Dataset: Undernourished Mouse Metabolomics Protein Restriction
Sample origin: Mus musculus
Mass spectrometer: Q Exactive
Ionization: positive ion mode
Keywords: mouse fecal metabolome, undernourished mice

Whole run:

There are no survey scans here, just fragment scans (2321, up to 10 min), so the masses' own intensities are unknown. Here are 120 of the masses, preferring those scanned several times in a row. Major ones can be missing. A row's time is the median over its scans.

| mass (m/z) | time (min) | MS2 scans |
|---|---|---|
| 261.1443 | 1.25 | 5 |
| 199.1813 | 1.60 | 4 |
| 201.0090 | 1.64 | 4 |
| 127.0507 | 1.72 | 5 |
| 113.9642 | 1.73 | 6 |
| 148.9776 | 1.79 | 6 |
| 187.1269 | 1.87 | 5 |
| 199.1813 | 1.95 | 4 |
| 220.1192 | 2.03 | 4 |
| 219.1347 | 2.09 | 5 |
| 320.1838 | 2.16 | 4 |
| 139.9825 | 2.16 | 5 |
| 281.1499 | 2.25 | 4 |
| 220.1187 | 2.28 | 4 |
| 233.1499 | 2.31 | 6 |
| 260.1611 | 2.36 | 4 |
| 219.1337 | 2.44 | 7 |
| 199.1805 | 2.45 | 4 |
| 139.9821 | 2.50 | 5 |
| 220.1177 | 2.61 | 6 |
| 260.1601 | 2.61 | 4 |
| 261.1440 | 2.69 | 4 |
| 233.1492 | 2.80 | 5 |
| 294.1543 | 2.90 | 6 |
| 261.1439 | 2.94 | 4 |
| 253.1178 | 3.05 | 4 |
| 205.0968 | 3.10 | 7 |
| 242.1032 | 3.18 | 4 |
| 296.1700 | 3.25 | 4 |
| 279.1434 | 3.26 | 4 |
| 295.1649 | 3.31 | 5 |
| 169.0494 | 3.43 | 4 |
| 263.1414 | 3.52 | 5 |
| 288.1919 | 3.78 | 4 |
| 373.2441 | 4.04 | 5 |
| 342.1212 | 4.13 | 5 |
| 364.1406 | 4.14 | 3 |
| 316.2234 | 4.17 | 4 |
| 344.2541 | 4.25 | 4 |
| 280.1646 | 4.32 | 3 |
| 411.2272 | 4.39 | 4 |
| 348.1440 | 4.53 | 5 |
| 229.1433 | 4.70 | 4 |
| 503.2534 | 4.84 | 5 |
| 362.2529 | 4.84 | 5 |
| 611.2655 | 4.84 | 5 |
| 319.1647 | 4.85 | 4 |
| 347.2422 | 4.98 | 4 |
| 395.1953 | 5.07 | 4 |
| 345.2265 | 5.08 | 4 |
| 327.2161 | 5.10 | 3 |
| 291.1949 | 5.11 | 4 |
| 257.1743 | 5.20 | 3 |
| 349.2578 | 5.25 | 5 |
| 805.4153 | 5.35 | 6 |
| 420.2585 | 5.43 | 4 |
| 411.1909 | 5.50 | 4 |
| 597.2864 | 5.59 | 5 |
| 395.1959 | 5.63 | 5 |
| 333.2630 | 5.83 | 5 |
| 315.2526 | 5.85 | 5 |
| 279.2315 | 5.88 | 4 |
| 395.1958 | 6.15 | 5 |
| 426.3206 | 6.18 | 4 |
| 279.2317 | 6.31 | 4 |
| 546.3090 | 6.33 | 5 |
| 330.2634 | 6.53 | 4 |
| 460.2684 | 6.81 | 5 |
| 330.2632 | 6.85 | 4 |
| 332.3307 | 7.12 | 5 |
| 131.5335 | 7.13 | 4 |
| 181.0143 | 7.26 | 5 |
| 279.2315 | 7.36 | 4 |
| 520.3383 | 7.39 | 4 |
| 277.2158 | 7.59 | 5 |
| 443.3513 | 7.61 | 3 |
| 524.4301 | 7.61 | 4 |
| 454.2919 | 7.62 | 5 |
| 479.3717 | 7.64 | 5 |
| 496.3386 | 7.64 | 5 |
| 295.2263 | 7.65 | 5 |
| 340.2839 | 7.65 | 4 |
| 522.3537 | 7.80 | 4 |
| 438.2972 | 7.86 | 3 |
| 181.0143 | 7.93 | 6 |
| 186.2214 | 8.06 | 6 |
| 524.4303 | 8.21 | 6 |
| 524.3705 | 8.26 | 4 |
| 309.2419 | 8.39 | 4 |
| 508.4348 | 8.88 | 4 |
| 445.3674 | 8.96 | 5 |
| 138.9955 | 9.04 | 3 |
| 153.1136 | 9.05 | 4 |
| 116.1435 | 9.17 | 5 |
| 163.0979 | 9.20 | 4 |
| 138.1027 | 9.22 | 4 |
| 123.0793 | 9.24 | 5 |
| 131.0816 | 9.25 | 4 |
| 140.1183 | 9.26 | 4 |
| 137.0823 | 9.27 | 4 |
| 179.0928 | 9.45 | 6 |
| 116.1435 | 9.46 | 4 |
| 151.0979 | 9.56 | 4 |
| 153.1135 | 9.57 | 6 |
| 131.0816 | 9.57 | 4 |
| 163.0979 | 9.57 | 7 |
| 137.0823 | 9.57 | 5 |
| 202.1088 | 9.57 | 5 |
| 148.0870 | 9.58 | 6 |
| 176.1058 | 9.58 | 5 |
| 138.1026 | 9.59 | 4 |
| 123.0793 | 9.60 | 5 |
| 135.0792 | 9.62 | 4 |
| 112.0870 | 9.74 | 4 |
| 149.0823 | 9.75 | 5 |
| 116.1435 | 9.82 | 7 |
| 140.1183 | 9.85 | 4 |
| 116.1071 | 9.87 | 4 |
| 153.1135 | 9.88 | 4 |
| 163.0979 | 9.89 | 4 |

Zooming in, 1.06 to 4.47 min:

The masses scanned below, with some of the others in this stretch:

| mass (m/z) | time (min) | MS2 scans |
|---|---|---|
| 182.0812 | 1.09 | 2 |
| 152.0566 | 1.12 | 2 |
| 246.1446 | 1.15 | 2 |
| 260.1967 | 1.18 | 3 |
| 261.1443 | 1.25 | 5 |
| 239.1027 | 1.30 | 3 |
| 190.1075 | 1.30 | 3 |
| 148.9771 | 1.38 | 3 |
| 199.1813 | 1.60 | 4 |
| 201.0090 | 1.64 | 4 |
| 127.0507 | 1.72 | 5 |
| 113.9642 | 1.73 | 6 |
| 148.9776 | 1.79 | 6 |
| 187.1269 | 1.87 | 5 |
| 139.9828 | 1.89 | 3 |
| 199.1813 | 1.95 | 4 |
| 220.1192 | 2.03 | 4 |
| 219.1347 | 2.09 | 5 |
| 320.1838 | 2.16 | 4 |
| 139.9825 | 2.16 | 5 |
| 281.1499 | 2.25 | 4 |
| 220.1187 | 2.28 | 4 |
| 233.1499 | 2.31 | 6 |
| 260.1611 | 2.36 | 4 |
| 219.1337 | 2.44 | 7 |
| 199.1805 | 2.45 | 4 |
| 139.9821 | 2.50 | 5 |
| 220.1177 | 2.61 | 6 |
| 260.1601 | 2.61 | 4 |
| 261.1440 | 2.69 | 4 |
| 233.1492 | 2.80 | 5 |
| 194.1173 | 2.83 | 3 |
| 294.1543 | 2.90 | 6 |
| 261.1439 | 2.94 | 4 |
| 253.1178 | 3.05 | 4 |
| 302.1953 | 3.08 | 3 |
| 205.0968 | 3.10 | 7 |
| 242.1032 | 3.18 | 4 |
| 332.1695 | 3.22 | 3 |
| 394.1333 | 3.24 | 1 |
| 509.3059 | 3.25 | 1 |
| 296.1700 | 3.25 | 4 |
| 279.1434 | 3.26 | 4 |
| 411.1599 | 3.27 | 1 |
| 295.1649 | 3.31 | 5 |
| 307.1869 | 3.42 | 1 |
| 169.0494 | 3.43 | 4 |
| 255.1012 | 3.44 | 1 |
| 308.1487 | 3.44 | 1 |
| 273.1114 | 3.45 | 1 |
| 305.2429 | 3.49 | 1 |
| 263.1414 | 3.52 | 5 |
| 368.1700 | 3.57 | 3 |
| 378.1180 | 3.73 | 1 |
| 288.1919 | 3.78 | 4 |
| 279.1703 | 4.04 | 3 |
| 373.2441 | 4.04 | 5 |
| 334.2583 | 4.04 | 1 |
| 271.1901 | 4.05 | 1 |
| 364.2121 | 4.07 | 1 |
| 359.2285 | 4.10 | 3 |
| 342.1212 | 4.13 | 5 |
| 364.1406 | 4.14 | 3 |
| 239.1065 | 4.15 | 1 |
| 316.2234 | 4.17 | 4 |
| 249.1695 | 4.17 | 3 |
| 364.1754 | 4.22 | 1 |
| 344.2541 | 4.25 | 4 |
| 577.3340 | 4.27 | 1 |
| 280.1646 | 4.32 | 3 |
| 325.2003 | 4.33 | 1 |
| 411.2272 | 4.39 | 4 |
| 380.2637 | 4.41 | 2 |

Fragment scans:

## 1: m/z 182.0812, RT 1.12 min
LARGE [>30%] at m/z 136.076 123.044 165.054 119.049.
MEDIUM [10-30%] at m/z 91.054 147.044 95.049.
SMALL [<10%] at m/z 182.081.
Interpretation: The ion is C9H12NO3+.
Assigned peaks: 91.054 C7H7+ (loss of C2H5NO3) | 95.049 C6H7O+ (loss of C3H5NO2) | 119.049 C8H7O+ (loss of CH5NO2) | 123.044 C7H7O2+ (loss of C2H5NO) | 136.076 C8H10NO+ (loss of CH2O2) | 147.044 C9H7O2+ (loss of H2O + NH3) | 165.054 C9H9O3+ (loss of NH3) | 182.081 precursor

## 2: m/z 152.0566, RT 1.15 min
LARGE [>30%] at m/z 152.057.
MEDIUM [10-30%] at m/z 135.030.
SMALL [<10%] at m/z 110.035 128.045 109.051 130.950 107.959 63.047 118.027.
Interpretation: The ion is C5H6N5O+.
Assigned peaks: 109.051 C4H5N4+ (loss of HNCO) | 110.035 C4H4N3O+ (loss of CH2N2) | 135.030 C5H3N4O+ (loss of NH3) | 152.057 precursor

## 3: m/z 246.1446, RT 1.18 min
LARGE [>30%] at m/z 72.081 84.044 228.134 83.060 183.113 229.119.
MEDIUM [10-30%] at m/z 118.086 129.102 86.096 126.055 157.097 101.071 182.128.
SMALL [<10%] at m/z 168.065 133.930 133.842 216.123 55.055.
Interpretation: Likely formula C10H19N3O4 ([M+H]+, ion C10H20N3O4+).
Assigned peaks: 55.055 C4H7+ | 72.081 C4H10N+ | 83.060 C4H7N2+ | 84.044 C4H6NO+ | 86.096 C5H12N+ | 101.071 C4H9N2O+ | 118.086 C5H12NO2+ | 126.055 C6H8NO2+ | 129.102 C6H13N2O+ | 157.097 C7H13N2O2+ (loss of C3H7NO2) | 168.065 C8H10NO3+ | 182.128 C9H16N3O+ (loss of CH2O2 + H2O) | 183.113 C9H15N2O2+ (loss of CH5NO2) | 228.134 C10H18N3O3+ (loss of H2O) | 229.119 C10H17N2O4+ (loss of NH3)
Chance of each structure for C10H19N3O4 [M+H]+: Glutaminyl-Valine, CC(C)C(NC(=O)C(N)CCC(N)=O)C(=O)O, p=45% | none of these, p=55%

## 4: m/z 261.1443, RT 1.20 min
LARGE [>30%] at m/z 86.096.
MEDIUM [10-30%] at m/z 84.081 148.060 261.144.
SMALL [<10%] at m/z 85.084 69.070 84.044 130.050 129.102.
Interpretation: [M+H]+ of C11H20N2O5. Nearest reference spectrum Leu-Glu, CC(C)CC(N)C(=O)NC(CCC(=O)O)C(=O)O; the fit is partial, so an isomer is as likely.
Assigned peaks: 69.070 C5H9+ | 84.044 C4H6NO+ | 84.081 C5H10N+ | 86.096 C5H12N+ | 129.102 C6H13N2O+ | 130.050 C5H8NO3+ | 148.060 C5H10NO4+ | 261.144 precursor

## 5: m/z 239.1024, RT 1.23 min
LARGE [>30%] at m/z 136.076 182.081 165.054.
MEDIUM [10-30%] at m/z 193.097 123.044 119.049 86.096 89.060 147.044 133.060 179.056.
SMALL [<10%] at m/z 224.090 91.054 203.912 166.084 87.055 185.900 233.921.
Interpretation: C11H14N2O4, [M+H]+: Gly-Tyr or an isomer (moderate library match). NCC(=O)NC(Cc1ccc(O)cc1)C(=O)O.
Assigned peaks: 91.054 C7H7+ | 119.049 C8H7O+ | 123.044 C7H7O2+ | 136.076 C8H10NO+ | 147.044 C9H7O2+ (loss of C2H8N2O2) | 165.054 C9H9O3+ (loss of C2H6N2O) | 182.081 C9H12NO3+ (loss of C2H3NO) | 193.097 C10H13N2O2+ (loss of CH2O2)

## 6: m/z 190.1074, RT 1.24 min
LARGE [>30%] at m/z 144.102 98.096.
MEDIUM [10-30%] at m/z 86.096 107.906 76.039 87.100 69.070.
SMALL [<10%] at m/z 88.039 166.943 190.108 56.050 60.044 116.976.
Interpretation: The ion is C8H16NO4+. Class: Carboxylic acids and derivatives.
Assigned peaks: 56.050 C3H6N+ | 60.044 C2H6NO+ | 69.070 C5H9+ | 76.039 C2H6NO2+ | 86.096 C5H12N+ | 88.039 C3H6NO2+ | 98.096 C6H12N+ (loss of C2H4O4) | 144.102 C7H14NO2+ (loss of CH2O2) | 190.108 precursor

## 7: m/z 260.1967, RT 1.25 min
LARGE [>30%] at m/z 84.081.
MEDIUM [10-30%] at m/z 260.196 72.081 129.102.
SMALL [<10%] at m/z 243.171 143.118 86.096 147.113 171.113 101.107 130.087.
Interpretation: [M+H]+, C12H25N3O3, CC(C)CC(NC(=O)C(N)CCCCN)C(=O)O, H-Lys-Leu-OH [level 2] Stereochemistry is not determined.
Assigned peaks: 84.081 C5H10N+ | 86.096 C5H12N+ | 101.107 C5H13N2+ | 129.102 C6H13N2O+ | 130.087 C6H12NO2+ | 147.113 C6H15N2O2+ | 243.171 C12H23N2O3+ (loss of NH3) | 260.196 precursor

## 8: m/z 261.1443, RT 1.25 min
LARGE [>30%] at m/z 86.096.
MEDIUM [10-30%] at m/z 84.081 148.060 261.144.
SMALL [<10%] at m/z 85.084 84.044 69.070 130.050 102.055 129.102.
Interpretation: Putatively Leu-Glu (C11H20N2O5, [M+H]+): CC(C)CC(N)C(=O)NC(CCC(=O)O)C(=O)O Regioisomers cannot be ruled out by MS2.
Assigned peaks: 69.070 C5H9+ | 84.044 C4H6NO+ | 84.081 C5H10N+ | 86.096 C5H12N+ | 102.055 C4H8NO2+ | 129.102 C6H13N2O+ | 130.050 C5H8NO3+ | 148.060 C5H10NO4+ | 261.144 precursor

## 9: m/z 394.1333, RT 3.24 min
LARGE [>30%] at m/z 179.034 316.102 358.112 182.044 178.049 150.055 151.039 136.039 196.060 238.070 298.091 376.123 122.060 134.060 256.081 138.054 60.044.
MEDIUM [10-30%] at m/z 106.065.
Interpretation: The ion is C15H24NO11+.
Assigned peaks: 60.044 C2H6NO+ | 106.065 C7H8N+ | 122.060 C7H8NO+ | 134.060 C8H8NO+ | 136.039 C7H6NO2+ | 138.054 C7H8NO2+ | 150.055 C8H8NO2+ | 151.039 C8H7O3+ | 178.049 C9H8NO3+ | 179.034 C9H7O4+ | 182.044 C8H8NO4+ | 196.060 C9H10NO4+ | 256.081 C11H14NO6+ | 298.091 C13H16NO7+ | 316.102 C13H18NO8+ (loss of C2H6O3) | 358.112 C15H20NO9+ (loss of 2 H2O) | 376.123 C15H22NO10+ (loss of H2O)

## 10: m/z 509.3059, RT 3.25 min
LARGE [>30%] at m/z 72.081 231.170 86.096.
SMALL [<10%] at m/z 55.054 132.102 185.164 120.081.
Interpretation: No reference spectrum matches. Formula candidates: C23H45N2O10+, score 0.45. Fragments with one fitting formula: 132.102 C6H14NO2+, 86.096 C5H12N+, 72.081 C4H10N+, 55.054 C4H7+. Possible markers: 86.096 (leucine or isoleucine immonium).

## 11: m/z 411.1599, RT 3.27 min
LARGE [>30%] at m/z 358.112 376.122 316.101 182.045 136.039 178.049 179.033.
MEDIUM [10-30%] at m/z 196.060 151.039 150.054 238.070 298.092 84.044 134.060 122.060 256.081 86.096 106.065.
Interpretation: [M+NH4]+ of C15H23NO11; a weak lead is CC(=O)NC1C(O)CC(O)(C(=O)O)OC1C(OC(C)=O)C(O)COC(C)=O or something close to it.
Assigned peaks: 84.044 C4H6NO+ | 86.096 C5H12N+ | 106.065 C7H8N+ | 122.060 C7H8NO+ | 134.060 C8H8NO+ | 136.039 C7H6NO2+ | 150.054 C8H8NO2+ | 151.039 C8H7O3+ | 178.049 C9H8NO3+ | 179.033 C9H7O4+ | 182.045 C8H8NO4+ | 196.060 C9H10NO4+ | 298.092 C13H16NO7+ | 316.101 C13H18NO8+ | 358.112 C15H20NO9+ (loss of 2 H2O + NH3) | 376.122 C15H22NO10+ (loss of H2O + NH3)
Chance of each structure for C15H23NO11 [M+NH4]+: CC(=O)NC1C(O)CC(O)(C(=O)O)OC1C(OC(C)=O)C(O)COC(C)=O, p=19% | CC(=O)NC1C(O)CC(O)(C(=O)O)OC1C(O)C(COC(C)=O)OC(C)=O, p=7% | CC(=O)NC(C(O)CC(=O)C(=O)O)C(O)C(OC(C)=O)C(O)COC(C)=O, p=6% | none of these, p=68%

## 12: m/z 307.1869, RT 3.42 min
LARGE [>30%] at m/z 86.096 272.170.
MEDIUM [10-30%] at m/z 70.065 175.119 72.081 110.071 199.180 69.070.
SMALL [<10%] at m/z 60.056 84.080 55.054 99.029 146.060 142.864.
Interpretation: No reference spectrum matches. No formula scored well. Fragments with one fitting formula: 110.071 C5H8N3+, 86.096 C5H12N+, 72.081 C4H10N+, 70.065 C4H8N+, 69.070 C5H9+. Possible markers: 86.096 (leucine or isoleucine immonium), 70.065 (proline immonium).

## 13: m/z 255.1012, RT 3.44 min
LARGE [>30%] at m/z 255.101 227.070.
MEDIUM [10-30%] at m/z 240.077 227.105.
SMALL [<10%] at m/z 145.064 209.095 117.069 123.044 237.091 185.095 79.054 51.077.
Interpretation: The ion is C16H15O3+.
Assigned peaks: 79.054 C6H7+ | 117.069 C9H9+ | 123.044 C7H7O2+ | 145.064 C10H9O+ | 185.095 C13H13O+ (loss of C3H2O2) | 209.095 C15H13O+ (loss of CH2O2) | 227.070 C14H11O3+ (loss of C2H4) | 227.105 C15H15O2+ (loss of CO) | 237.091 C16H13O2+ (loss of H2O) | 240.077 C15H12O3+• | 255.101 precursor

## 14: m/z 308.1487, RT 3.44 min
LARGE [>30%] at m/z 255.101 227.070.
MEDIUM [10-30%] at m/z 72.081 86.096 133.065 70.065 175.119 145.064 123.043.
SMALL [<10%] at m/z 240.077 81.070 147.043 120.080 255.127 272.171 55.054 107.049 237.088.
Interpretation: The ion is C16H22NO5+.
Assigned peaks: 55.054 C4H7+ | 81.070 C6H9+ | 107.049 C7H7O+ | 123.043 C7H7O2+ | 133.065 C9H9O+ | 145.064 C10H9O+ | 147.043 C9H7O2+ | 227.070 C14H11O3+ | 255.101 C16H15O3+ (loss of 2 H2O + NH3)

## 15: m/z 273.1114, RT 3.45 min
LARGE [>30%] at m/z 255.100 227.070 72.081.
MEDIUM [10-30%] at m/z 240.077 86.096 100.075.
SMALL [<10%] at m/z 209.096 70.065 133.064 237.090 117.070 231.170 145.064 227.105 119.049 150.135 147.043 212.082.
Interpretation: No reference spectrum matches. Formula candidates: C11H18ClN4O2+, score 0.13. Neutral losses: H2O to 255.100, C2H6O to 227.070. Fragments with one fitting formula: 117.070 C9H9+, 86.096 C5H12N+, 72.081 C4H10N+, 70.065 C4H8N+.

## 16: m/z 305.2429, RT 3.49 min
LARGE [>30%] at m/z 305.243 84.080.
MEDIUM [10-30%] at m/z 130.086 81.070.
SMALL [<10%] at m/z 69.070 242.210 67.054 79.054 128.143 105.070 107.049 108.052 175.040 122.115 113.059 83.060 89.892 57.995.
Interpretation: Likely formula C15H32N2O4 ([M+H]+, ion C15H33N2O4+). This scan alone may not settle the call.
Assigned peaks: 67.054 C5H7+ | 69.070 C5H9+ | 79.054 C6H7+ | 81.070 C6H9+ | 83.060 C4H7N2+ | 84.080 C5H10N+ | 105.070 C8H9+ | 107.049 C7H7O+ | 113.059 C6H9O2+ | 128.143 C8H18N+ | 130.086 C6H12NO2+ | 242.210 C14H28NO2+ (loss of CH5NO2) | 305.243 precursor

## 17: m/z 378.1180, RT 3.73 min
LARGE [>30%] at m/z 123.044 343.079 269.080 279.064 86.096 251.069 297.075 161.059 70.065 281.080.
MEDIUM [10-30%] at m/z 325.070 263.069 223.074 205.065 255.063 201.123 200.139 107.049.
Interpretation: The ion is C18H20NO8+.
Assigned peaks: 107.049 C7H7O+ | 123.044 C7H7O2+ | 161.059 C10H9O2+ | 205.065 C15H9O+ | 223.074 C15H11O2+ | 263.069 C17H11O3+ | 269.080 C16H13O4+ | 279.064 C17H11O4+ | 281.080 C17H13O4+ | 297.075 C17H13O5+ | 325.070 C18H13O6+ (loss of 2 H2O + NH3) | 343.079 C18H15O7+ (loss of H2O + NH3)

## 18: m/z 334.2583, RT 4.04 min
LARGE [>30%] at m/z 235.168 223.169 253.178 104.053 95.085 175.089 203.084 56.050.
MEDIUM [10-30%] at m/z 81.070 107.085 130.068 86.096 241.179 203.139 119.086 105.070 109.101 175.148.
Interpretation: Best ion formula, uncertain: C17H36NO5+.
Assigned peaks: 56.050 C3H6N+ | 81.070 C6H9+ | 86.096 C5H12N+ | 95.085 C7H11+ | 105.070 C8H9+ | 107.085 C8H11+ | 109.101 C8H13+ | 119.086 C9H11+ | 175.148 C13H19+ | 223.169 C14H23O2+ | 235.168 C15H23O2+ | 241.179 C14H25O3+ | 253.178 C15H25O3+

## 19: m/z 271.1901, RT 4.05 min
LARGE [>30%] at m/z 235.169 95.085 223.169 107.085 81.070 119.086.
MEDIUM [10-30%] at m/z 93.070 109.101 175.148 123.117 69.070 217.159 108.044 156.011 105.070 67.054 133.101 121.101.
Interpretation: Likely formula C15H26O4 ([M+H]+, ion C15H27O4+).
Assigned peaks: 67.054 C5H7+ | 69.070 C5H9+ | 81.070 C6H9+ | 93.070 C7H9+ | 95.085 C7H11+ | 105.070 C8H9+ | 107.085 C8H11+ | 109.101 C8H13+ | 119.086 C9H11+ | 121.101 C9H13+ | 123.117 C9H15+ | 133.101 C10H13+ | 175.148 C13H19+ | 217.159 C15H21O+ (loss of 3 H2O) | 223.169 C14H23O2+ (loss of CH4O2) | 235.169 C15H23O2+ (loss of 2 H2O)
Chance of each structure for C15H26O4 [M+H]+: CC1CCC2C(C)(C)CC(C)(CO)C2(O)C1C(=O)O, p=5% | CC1(CO)C(O)CCC2(C)C1CCCC21OCCO1, p=5% | none of these, p=90%

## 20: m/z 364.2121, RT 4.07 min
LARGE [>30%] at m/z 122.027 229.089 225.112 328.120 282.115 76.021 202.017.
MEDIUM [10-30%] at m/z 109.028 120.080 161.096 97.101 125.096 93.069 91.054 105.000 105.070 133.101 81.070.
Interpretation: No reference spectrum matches. No formula scored well. Fragments with one fitting formula: 133.101 C10H13+, 125.096 C8H13O+, 120.080 C8H10N+, 109.028 C6H5O2+, 105.070 C8H9+, 97.101 C7H13+, 93.069 C7H9+, 91.054 C7H7+, 81.070 C6H9+. Possible markers: 120.080 (phenylalanine immonium), 91.054 (benzyl or tropylium).

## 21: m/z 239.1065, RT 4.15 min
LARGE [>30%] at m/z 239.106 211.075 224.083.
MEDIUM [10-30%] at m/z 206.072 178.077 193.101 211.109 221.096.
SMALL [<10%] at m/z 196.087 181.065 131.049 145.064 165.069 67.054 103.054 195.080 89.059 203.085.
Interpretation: The ion is C16H15O2+.
Assigned peaks: 67.054 C5H7+ | 103.054 C8H7+ | 131.049 C9H7O+ | 145.064 C10H9O+ (loss of C6H6O) | 165.069 C13H9+ (loss of C3H6O2) | 178.077 C14H10+• | 181.065 C13H9O+ (loss of C3H6O) | 193.101 C15H13+ (loss of CH2O2) | 195.080 C14H11O+ (loss of C2H4O) | 196.087 C14H12O+• | 203.085 C16H11+ (loss of 2 H2O) | 206.072 C15H10O+• | 211.075 C14H11O2+ (loss of C2H4) | 221.096 C16H13O+ (loss of H2O) | 224.083 C15H12O2+• | 239.106 precursor

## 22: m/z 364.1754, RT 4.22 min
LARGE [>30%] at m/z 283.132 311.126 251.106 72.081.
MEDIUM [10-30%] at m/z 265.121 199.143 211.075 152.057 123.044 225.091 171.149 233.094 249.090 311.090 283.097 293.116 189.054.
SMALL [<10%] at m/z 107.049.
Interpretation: The ion is C19H26NO6+.
Assigned peaks: 107.049 C7H7O+ | 123.044 C7H7O2+ | 189.054 C11H9O3+ | 249.090 C17H13O2+ | 251.106 C17H15O2+ | 265.121 C18H17O2+ | 283.097 C17H15O4+ | 283.132 C18H19O3+ | 293.116 C19H17O3+ | 311.126 C19H19O4+ (loss of 2 H2O + NH3)

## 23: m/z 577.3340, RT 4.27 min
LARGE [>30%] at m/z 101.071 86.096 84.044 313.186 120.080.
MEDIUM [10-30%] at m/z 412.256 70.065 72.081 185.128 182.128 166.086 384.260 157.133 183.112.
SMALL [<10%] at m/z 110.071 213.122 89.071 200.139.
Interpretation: Likely formula C28H44N6O7 ([M+H]+, ion C28H45N6O7+).
Assigned peaks: 70.065 C4H8N+ | 72.081 C4H10N+ | 84.044 C4H6NO+ | 86.096 C5H12N+ | 89.071 C3H9N2O+ | 101.071 C4H9N2O+ | 110.071 C5H8N3+ | 120.080 C8H10N+ | 157.133 C8H17N2O+ | 166.086 C9H12NO2+ | 182.128 C9H16N3O+ | 183.112 C9H15N2O2+ | 185.128 C9H17N2O2+ | 200.139 C9H18N3O2+ | 213.122 C10H17N2O3+ | 313.186 C14H25N4O4+ | 384.260 C18H34N5O4+
Chance of each structure for C28H44N6O7 [M+H]+: CCC(C)C(N)C(=O)NC(C)C(=O)NC(CCC(N)=O)C(=O)NC(C(=O)NC(Cc1ccccc1)C(=O)O)C(C)C (in silico), p=20% | none of these, p=80%

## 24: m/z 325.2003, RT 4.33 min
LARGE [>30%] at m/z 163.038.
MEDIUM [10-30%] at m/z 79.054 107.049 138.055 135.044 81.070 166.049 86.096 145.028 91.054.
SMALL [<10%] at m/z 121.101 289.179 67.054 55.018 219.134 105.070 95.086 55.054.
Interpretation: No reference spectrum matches. No formula scored well. Fragments with one fitting formula: 121.101 C9H13+, 107.049 C7H7O+, 105.070 C8H9+, 95.086 C7H11+, 91.054 C7H7+, 86.096 C5H12N+, 81.070 C6H9+, 79.054 C6H7+, 67.054 C5H7+, 55.054 C4H7+, 55.018 C3H3O+.

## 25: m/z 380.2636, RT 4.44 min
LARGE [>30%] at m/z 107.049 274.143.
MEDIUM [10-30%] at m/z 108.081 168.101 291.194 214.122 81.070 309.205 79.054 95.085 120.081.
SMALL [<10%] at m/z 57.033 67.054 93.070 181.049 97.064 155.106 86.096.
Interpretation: The ion is C18H38NO7+.
Assigned peaks: 57.033 C3H5O+ | 67.054 C5H7+ | 79.054 C6H7+ | 81.070 C6H9+ | 93.070 C7H9+ | 95.085 C7H11+ | 97.064 C6H9O+ | 107.049 C7H7O+ | 155.106 C9H15O2+ | 168.101 C9H14NO2+ | 181.049 C9H9O4+ | 291.194 C18H27O3+ | 309.205 C18H29O4+

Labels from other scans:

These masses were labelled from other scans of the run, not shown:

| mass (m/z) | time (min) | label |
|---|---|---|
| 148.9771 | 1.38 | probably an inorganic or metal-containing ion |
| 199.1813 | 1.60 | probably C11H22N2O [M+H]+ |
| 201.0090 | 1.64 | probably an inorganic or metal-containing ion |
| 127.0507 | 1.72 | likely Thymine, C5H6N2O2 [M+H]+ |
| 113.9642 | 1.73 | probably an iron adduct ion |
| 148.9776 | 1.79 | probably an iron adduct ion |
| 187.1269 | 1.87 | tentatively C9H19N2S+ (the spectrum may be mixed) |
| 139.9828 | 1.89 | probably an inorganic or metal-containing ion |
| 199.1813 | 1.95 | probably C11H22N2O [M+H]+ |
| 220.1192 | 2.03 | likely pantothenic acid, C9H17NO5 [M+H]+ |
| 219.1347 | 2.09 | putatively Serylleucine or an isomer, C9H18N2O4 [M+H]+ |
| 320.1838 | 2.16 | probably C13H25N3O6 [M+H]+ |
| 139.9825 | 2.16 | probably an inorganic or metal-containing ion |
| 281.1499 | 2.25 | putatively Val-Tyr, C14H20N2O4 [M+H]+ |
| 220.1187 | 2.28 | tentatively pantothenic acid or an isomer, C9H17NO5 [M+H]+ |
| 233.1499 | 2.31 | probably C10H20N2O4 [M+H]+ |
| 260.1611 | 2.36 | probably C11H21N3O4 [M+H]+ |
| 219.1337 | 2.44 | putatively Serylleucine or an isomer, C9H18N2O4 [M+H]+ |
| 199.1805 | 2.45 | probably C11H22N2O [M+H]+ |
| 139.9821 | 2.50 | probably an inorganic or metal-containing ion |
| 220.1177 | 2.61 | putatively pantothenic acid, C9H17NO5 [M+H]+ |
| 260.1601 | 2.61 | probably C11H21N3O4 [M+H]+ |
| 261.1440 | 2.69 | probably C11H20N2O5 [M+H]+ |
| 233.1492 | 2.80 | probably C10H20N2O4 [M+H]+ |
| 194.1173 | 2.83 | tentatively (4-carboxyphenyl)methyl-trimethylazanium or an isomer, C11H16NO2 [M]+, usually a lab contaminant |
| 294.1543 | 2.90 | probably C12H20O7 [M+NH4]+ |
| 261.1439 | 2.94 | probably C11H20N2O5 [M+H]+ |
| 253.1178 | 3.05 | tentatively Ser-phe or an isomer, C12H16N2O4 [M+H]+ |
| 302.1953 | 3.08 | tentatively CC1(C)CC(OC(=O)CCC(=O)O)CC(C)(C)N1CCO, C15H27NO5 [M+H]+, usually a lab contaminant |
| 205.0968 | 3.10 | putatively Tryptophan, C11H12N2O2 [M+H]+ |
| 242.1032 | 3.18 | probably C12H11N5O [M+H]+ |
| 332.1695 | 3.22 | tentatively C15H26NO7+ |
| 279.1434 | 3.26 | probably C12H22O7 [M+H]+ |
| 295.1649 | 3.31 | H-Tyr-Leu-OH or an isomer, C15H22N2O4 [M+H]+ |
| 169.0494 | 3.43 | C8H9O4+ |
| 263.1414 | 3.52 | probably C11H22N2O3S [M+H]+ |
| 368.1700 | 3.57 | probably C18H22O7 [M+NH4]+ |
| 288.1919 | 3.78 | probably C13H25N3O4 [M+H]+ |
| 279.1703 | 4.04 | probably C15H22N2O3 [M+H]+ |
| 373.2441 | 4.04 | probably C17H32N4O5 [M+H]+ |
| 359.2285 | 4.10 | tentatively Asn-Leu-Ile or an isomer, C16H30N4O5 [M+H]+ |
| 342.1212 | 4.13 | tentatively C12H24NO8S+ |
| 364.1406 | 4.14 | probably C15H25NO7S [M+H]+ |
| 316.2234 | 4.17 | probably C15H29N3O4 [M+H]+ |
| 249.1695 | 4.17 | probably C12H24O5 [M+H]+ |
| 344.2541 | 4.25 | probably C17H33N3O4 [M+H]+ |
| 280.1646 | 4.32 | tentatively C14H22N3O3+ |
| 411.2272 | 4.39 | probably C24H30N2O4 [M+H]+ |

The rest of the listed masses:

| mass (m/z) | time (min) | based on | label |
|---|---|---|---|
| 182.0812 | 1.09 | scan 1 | C9H12NO3+ |
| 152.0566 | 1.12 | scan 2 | C5H6N5O+ |
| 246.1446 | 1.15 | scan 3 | probably C10H19N3O4 [M+H]+ |
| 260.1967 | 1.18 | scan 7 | putatively H-Lys-Leu-OH or an isomer, C12H25N3O3 [M+H]+ |
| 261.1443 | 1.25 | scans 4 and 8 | putatively Leu-Glu or an isomer, C11H20N2O5 [M+H]+ |
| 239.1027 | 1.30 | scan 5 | tentatively Gly-Tyr or an isomer, C11H14N2O4 [M+H]+ |
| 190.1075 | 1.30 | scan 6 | C8H16NO4+ |
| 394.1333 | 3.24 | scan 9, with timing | probably [M+H]+ of the molecule that gives 411.1599 (C15H23NO11) |
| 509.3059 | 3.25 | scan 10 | unlabelled |
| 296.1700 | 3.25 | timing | probably [M+NH4]+ of the molecule that gives 279.1434 (C12H22O7) |
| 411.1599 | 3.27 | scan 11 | tentatively CC(=O)NC1C(O)CC(O)(C(=O)O)OC1C(OC(C)=O)C(O)COC(C)=O or an isomer, C15H23NO11 [M+NH4]+ |
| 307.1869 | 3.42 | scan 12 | unlabelled |
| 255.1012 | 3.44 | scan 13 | C16H15O3+ |
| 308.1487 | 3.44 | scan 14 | C16H22NO5+ |
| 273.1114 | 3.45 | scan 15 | unlabelled |
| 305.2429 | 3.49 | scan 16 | probably C15H32N2O4 [M+H]+ |
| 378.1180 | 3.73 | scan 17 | C18H20NO8+ |
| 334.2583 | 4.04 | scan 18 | tentatively C17H36NO5+ |
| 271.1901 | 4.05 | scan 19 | probably C15H26O4 [M+H]+ |
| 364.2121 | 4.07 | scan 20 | unlabelled |
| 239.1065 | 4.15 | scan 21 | C16H15O2+ |
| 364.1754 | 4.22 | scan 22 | C19H26NO6+ |
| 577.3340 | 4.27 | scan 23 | probably C28H44N6O7 [M+H]+ |
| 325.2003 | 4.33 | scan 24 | unlabelled |
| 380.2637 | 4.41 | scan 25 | C18H38NO7+ |

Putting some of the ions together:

- At 3.26 min, 2 masses probably come from one molecule, C12H22O7: 279.1434 [M+H]+ and 296.1700 [M+NH4]+.
- At 3.27 min, 2 masses probably come from one molecule, tentatively CC(=O)NC1C(O)CC(O)(C(=O)O)OC1C(OC(C)=O)C(O)COC(C)=O or an isomer (C15H23NO11): 411.1599 [M+NH4]+ and 394.1333 [M+H]+.